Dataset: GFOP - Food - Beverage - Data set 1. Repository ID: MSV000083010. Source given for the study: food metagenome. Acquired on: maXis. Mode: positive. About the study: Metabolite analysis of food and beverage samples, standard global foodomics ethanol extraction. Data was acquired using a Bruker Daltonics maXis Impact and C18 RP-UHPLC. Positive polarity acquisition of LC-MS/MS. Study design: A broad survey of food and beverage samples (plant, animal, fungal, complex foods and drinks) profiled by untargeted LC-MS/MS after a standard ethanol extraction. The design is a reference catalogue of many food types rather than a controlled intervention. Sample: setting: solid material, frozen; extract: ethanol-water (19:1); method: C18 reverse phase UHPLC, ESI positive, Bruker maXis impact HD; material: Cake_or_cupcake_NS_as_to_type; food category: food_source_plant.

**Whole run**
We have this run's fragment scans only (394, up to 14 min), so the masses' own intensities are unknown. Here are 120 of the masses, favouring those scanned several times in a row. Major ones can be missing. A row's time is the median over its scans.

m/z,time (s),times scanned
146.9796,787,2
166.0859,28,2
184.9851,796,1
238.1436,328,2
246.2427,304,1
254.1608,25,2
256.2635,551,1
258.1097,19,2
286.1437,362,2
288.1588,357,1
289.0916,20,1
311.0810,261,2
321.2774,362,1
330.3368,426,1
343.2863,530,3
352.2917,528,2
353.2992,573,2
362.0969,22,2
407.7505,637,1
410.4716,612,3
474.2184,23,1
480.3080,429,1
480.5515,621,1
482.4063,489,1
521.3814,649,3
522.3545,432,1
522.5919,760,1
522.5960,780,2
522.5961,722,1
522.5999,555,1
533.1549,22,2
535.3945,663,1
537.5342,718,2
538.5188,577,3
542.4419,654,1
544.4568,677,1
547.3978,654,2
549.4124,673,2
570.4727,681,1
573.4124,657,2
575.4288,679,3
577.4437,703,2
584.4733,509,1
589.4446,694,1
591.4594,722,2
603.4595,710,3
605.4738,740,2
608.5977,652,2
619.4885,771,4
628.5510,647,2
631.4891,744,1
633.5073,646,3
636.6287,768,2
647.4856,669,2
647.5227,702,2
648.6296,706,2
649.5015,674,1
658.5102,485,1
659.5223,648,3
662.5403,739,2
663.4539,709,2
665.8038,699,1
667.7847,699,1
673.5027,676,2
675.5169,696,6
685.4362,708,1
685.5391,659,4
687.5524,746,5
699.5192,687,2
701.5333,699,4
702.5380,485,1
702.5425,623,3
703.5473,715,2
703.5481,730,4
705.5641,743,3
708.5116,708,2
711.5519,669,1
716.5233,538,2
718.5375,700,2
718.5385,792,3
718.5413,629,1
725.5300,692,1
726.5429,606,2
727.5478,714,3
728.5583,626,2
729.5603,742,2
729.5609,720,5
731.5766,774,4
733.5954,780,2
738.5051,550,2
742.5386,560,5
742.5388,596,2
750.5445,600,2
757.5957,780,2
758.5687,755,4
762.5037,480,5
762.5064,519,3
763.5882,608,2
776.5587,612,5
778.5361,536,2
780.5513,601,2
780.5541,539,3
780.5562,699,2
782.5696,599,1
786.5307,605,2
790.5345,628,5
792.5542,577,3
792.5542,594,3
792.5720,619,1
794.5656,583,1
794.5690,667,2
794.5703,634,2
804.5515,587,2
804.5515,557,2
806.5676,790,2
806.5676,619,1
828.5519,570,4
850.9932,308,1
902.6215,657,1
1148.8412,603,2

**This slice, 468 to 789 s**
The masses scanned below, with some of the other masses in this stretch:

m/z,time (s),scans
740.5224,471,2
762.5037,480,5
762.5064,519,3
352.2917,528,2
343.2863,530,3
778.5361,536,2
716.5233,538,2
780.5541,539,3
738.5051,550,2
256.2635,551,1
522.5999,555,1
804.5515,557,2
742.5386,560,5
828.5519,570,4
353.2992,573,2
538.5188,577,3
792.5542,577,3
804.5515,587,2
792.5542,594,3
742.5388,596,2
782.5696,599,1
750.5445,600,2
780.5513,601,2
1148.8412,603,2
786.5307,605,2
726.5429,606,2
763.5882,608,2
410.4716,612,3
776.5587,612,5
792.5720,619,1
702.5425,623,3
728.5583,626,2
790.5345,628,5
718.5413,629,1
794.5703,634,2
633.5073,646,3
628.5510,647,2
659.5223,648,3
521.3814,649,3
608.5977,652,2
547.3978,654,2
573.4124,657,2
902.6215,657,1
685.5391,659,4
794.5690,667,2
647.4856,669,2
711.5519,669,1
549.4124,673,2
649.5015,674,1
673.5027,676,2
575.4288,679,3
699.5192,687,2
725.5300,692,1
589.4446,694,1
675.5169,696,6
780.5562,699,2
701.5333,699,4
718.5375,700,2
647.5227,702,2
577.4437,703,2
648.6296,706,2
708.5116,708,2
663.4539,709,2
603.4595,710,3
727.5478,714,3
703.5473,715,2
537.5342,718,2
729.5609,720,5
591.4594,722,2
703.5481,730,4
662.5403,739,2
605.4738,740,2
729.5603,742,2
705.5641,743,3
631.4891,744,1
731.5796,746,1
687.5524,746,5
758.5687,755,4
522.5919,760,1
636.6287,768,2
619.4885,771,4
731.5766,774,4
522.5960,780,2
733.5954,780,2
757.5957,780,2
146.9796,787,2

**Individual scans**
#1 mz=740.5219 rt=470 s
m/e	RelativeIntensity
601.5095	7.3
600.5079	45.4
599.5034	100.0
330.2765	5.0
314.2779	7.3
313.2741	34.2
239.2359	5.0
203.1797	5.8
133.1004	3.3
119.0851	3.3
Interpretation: Level 3: PE 36:4 | C41H74NO8P | [M+H]+.

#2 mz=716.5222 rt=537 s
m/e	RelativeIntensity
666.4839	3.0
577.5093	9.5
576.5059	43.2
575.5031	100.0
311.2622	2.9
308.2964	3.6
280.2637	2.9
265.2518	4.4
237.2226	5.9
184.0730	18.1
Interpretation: Peaks explained: 575.5031 C37H67O4+, 265.2518 C18H33O+. Composition C39H75NO8P+; not identified further. Likely class: Glycerophospholipids.

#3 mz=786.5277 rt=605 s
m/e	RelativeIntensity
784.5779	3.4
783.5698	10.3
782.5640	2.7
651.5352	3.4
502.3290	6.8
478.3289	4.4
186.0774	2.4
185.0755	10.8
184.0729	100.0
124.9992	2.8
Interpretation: Fragments: 502.3290 C26H49NO6P+, 478.3289 C24H49NO6P+. Ion formula probably C42H77NO10P+. Likely class: Glycerophospholipids.

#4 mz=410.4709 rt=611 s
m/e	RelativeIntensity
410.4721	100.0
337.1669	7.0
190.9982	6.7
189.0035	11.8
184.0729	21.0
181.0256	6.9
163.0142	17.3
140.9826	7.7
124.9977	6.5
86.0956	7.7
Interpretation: By mass alone: 86.0956 C5H12N+. No formula scored well. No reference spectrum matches.

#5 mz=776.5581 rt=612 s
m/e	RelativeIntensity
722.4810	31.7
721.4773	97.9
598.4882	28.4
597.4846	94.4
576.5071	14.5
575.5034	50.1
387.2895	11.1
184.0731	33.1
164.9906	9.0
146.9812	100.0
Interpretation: Ion formula probably C45H79NO7P+.

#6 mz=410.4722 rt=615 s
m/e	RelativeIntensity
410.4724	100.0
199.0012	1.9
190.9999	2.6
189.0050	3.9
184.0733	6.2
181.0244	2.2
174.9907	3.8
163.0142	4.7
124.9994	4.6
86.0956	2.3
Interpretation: By mass alone: 86.0956 C5H12N+. No formula scored well. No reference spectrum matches.

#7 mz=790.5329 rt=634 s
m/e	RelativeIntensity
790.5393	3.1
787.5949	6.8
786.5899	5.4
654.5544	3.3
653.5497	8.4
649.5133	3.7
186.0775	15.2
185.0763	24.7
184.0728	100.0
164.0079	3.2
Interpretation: Ion formula probably C45H77NO8P+.

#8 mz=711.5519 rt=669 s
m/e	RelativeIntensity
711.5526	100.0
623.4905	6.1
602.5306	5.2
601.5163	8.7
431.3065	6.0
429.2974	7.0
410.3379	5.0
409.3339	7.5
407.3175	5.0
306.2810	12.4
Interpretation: Ion formula probably C43H76NaO6+. This ion alone may not settle the call.

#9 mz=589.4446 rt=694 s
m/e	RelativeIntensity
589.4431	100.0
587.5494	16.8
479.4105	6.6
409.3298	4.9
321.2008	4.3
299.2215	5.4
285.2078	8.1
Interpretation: Ion formula probably C34H62NaO6+.

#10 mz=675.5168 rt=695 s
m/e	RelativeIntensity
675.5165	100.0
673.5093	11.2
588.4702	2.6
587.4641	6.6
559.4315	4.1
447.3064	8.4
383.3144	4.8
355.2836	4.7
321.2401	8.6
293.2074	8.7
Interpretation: Composition C39H72NaO7+; not identified further. Likely class: Glycerolipids.

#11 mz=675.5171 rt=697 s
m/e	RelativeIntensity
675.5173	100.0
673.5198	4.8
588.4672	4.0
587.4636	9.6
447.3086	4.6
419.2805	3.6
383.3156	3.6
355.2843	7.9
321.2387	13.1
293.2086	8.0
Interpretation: Ion formula probably C39H72NaO7+.

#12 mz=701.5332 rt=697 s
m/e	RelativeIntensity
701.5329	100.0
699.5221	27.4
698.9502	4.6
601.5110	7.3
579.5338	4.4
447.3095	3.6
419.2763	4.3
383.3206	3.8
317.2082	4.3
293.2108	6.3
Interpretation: Ion formula probably C41H74NaO7+. A better scan would help confirm this.

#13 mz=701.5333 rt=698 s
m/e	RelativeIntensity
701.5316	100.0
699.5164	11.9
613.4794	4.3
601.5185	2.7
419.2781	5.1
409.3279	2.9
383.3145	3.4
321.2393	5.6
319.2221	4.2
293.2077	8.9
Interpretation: Ion formula probably C41H74NaO7+. A better scan would help confirm this.

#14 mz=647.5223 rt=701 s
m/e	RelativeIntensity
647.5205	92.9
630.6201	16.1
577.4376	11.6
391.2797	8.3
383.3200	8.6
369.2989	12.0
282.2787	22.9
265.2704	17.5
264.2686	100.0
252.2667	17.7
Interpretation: Composition C38H72NaO6+; not identified further. A better scan would help confirm this. Some main peaks are unassigned, so the spectrum may be mixed.

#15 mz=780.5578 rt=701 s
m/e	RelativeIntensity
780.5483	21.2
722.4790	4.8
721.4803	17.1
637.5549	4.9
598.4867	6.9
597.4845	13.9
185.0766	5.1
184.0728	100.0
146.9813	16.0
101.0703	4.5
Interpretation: Neutral losses: C3H9N to 721.4803. Ion formula probably C44H79NO8P+. A better scan would help confirm this.

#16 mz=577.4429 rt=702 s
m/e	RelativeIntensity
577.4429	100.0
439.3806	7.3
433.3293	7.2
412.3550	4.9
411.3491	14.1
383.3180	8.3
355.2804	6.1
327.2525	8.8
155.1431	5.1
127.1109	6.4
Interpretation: Composition C33H62NaO6+; not identified further.

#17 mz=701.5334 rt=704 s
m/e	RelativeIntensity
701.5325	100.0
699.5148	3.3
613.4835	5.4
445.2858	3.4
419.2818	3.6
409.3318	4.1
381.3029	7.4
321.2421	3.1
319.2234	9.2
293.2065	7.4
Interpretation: Ion formula probably C41H74NaO7+.

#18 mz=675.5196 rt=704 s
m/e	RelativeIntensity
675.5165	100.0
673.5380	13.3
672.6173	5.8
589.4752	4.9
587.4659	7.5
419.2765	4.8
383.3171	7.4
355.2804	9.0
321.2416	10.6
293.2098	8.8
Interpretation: Ion formula probably C39H72NaO7+. A better scan would help confirm this.

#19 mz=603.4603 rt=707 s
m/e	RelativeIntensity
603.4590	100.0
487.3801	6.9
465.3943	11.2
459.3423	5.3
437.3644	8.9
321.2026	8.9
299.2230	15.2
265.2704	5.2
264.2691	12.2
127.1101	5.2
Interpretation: Ion formula probably C35H64NaO6+. A better scan would help confirm this.

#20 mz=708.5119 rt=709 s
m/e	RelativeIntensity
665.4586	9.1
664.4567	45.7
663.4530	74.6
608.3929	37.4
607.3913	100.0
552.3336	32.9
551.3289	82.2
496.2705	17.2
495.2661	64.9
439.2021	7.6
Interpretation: Neutral losses: C2H7N to 663.4530. Formula candidates: C44H71NO4P+, score 0.13. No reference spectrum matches.

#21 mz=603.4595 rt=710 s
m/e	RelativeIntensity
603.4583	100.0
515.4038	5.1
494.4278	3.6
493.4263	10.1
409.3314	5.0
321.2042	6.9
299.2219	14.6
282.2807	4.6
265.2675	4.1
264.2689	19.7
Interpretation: Composition C35H64NaO6+; not identified further. A better scan would help confirm this.

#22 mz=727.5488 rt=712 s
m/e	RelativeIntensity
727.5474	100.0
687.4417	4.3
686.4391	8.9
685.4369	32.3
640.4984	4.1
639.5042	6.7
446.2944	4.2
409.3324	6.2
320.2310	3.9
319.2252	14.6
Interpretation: Ion formula probably C43H76NaO7+.

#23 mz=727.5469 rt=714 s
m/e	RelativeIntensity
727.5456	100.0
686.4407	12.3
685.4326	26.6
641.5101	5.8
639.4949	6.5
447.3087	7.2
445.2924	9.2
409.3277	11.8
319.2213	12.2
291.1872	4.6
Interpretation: Fragment formulas: 447.3087 C27H43O5+, 409.3277 C23H46NaO4+. Ion formula probably C43H76NaO7+.

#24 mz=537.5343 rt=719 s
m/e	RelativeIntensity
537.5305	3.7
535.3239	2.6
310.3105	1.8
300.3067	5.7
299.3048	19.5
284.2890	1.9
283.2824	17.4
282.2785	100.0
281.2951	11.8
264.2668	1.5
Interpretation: Tentatively N-[2-(hexadecanoylamino)ethyl]hexadecanamide, CCCCCCCCCCCCCCCC(=O)NCCNC(=O)CCCCCCCCCCCCCCC or a related isomer (C34H68N2O2, [M+H]+). Likely class: Fatty Acyls.

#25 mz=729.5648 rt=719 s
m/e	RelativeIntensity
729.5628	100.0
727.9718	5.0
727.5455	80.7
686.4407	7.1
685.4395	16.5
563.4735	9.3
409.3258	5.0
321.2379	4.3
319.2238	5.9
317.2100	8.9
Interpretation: Ion formula probably C43H78NaO7+. A better scan would help confirm this.

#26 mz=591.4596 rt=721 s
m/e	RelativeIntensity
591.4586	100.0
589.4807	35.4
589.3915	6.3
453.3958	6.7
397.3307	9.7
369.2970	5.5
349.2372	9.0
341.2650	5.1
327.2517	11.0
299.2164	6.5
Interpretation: Ion formula probably C34H64NaO6+.

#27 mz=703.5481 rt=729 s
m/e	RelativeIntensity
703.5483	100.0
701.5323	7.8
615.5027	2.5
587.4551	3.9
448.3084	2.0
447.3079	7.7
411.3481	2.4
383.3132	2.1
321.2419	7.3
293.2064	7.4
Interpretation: Ion formula probably C41H76NaO7+.

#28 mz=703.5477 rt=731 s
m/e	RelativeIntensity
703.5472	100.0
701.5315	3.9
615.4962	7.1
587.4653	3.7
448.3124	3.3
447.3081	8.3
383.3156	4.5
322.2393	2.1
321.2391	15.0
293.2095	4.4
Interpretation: Assigned product ions: 447.3081 C25H44NaO5+, 383.3156 C23H43O4+, 321.2391 C18H34NaO3+, 293.2095 C18H29O3+. Ion formula probably C41H76NaO7+.

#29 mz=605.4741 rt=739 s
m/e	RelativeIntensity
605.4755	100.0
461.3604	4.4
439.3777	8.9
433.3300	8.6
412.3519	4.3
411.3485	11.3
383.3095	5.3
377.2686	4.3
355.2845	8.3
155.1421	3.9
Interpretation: Composition C35H66NaO6+; not identified further.

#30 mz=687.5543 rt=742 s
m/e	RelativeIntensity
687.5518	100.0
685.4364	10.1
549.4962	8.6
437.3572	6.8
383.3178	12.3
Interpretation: Ion formula probably C41H76NaO6+.

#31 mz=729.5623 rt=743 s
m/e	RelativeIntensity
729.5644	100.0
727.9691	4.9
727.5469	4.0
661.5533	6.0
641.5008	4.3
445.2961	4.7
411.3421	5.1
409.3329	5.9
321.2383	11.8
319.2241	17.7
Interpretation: Ion formula probably C43H78NaO7+.

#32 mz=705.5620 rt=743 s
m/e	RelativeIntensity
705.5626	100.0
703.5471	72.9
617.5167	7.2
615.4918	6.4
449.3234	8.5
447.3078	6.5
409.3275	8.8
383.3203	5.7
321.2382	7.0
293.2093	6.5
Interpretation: Ion formula probably C41H78NaO7+. A better scan would help confirm this.

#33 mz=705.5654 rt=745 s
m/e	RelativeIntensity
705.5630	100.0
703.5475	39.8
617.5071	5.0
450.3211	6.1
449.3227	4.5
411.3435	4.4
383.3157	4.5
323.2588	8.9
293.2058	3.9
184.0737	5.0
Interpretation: Peaks explained: 617.5071 C37H70NaO5+, 449.3227 C25H46NaO5+, 383.3157 C23H43O4+. Ion formula probably C41H78NaO7+.

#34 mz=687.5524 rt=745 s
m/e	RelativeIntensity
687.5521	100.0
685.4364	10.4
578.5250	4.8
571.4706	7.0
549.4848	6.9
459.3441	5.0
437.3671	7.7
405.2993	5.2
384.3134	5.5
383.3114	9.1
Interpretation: Ion formula probably C41H76NaO6+. Likely class: Glycerolipids.

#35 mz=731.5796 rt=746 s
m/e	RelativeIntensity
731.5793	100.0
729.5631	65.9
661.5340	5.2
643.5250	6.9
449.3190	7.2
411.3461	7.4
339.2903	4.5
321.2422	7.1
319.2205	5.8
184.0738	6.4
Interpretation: Formula candidates: C40H79N2O9+, score 0.19. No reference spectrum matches.

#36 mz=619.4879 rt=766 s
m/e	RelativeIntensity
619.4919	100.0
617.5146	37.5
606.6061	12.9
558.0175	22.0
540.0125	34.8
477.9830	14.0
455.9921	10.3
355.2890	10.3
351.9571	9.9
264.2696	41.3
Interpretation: Ion formula probably C36H68NaO6+. A better scan would help confirm this. Some main peaks are unassigned, so the spectrum may be mixed.

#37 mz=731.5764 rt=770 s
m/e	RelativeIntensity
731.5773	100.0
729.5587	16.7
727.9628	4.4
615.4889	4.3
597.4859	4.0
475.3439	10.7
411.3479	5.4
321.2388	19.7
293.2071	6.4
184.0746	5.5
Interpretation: Assigned product ions: 597.4859 C37H66NaO4+, 321.2388 C18H34NaO3+, 293.2071 C16H30NaO3+. Ion formula probably C43H80NaO7+.

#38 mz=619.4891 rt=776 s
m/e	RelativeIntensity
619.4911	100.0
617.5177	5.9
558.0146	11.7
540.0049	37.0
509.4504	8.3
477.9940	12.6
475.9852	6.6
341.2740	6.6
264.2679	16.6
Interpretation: Composition C36H68NaO6+; not identified further. A better scan would help confirm this.

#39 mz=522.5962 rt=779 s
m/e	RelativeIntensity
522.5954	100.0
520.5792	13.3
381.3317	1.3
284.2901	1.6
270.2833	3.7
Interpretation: Composition C36H76N+; not identified further.

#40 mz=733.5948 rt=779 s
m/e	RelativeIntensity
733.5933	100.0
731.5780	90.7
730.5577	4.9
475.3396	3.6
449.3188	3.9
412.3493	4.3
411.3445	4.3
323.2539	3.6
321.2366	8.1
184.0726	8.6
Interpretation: Ion formula probably C45H81O7+. This ion alone may not settle the call.

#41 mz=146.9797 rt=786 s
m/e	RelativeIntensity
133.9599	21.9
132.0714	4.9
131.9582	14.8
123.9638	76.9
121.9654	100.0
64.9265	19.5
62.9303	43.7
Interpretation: Likely inorganic or metal-containing ion.

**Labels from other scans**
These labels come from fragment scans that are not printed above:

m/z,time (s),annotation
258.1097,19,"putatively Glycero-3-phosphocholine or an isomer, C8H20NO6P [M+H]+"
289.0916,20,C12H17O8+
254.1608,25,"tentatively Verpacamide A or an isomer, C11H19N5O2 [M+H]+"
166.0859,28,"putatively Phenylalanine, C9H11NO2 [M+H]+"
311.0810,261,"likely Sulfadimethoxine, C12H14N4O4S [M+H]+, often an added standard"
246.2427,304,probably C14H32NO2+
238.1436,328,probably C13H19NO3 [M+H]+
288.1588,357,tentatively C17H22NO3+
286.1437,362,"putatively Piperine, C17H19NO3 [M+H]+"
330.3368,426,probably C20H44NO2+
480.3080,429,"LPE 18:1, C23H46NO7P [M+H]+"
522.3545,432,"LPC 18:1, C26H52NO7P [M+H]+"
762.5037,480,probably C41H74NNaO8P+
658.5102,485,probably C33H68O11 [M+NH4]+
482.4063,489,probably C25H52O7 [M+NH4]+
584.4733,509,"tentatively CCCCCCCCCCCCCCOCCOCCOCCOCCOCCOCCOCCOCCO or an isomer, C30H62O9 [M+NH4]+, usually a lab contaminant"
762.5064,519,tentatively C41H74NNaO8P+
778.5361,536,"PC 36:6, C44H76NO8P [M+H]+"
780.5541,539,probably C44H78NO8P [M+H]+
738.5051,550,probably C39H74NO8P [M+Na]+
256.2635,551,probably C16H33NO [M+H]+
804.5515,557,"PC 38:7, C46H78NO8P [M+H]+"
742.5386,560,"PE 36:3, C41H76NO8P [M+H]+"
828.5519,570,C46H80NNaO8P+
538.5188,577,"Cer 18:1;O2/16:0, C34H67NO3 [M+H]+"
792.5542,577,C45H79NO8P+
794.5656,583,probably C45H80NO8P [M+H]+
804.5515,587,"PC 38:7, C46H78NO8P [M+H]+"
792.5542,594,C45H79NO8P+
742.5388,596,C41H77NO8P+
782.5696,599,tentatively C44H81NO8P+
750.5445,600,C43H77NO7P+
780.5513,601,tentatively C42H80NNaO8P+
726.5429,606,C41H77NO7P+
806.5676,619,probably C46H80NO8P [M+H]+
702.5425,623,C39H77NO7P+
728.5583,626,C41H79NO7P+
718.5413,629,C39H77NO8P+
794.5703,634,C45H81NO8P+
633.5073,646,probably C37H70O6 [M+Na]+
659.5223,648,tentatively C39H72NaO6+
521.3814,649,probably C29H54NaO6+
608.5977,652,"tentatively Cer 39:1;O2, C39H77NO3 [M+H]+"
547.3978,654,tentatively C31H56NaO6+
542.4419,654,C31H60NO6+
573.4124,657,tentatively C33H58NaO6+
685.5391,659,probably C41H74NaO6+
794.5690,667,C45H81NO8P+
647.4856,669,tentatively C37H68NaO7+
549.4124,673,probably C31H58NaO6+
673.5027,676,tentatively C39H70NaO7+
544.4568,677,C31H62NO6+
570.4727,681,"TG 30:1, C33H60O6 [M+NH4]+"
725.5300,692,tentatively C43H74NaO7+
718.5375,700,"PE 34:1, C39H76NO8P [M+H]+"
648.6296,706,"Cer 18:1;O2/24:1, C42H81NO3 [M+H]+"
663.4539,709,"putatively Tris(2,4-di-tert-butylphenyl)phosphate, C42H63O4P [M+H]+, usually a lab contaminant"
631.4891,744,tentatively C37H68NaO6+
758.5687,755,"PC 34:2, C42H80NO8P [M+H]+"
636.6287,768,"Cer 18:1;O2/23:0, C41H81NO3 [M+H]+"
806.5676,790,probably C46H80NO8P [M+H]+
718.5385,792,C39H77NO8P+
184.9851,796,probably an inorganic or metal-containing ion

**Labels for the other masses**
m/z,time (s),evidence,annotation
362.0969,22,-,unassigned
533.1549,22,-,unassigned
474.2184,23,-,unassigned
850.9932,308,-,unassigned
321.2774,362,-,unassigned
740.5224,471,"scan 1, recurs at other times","PE 36:4, C41H74NO8P [M+H]+ (perhaps background, or a peak's tail)"
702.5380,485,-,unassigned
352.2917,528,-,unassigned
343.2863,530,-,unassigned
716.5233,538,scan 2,C39H75NO8P+
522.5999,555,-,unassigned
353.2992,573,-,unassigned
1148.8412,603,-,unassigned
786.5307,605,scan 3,tentatively C42H77NO10P+
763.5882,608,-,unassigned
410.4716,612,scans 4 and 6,unassigned
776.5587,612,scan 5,tentatively C45H79NO7P+
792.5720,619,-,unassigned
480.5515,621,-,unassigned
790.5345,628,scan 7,tentatively C45H77NO8P+
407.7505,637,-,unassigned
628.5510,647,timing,probably [M+NH4]+ of the molecule that gives 633.5073 (C37H70O6)
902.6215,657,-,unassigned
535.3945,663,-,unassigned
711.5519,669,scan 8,tentatively C43H76NaO6+
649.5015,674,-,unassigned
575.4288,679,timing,probably [M+Na]+ of the molecule that gives 570.4727 (TG 30:1)
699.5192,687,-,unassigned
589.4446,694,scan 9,tentatively C34H62NaO6+
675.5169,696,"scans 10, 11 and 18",C39H72NaO7+
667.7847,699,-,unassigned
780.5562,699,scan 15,tentatively C44H79NO8P+
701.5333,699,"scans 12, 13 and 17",tentatively C41H74NaO7+
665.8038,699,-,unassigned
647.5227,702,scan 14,probably C38H72NaO6+ (the spectrum may be mixed)
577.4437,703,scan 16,C33H62NaO6+
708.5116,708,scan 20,unassigned
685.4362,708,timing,"probably [M+Na]+ of the molecule that gives 663.4539 (putatively Tris(2,4-di-tert-butylphenyl)phosphate), usually a lab contaminant"
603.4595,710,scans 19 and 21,tentatively C35H64NaO6+
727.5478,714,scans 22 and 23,tentatively C43H76NaO7+
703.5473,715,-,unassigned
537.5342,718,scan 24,"tentatively N-[2-(hexadecanoylamino)ethyl]hexadecanamide or an isomer, C34H68N2O2 [M+H]+, usually a lab contaminant"
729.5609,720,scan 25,tentatively C43H78NaO7+
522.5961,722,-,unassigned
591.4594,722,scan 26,tentatively C34H64NaO6+
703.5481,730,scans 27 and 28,tentatively C41H76NaO7+
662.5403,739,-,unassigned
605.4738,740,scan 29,probably C35H66NaO6+
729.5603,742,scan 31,tentatively C43H78NaO7+
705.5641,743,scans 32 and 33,tentatively C41H78NaO7+
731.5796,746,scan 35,unassigned
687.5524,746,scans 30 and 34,tentatively C41H76NaO6+
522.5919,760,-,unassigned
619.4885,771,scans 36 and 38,tentatively C36H68NaO6+ (the spectrum may be mixed)
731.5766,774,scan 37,tentatively C43H80NaO7+
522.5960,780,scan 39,probably C36H76N+
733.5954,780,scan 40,tentatively C45H81O7+
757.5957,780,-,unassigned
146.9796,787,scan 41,probably an inorganic or metal-containing ion

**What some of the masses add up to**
- At 646 s, 2 masses probably come from one molecule, C37H70O6: 633.5073 [M+Na]+ and 628.5510 [M+NH4]+.
- At 681 s, 2 masses probably come from one molecule, TG 30:1 (C33H60O6): 570.4727 [M+NH4]+ and 575.4288 [M+Na]+.
- At 709 s, 2 masses probably come from one molecule, putatively Tris(2,4-di-tert-butylphenyl)phosphate (C42H63O4P), usually a lab contaminant: 663.4539 [M+H]+ and 685.4362 [M+Na]+.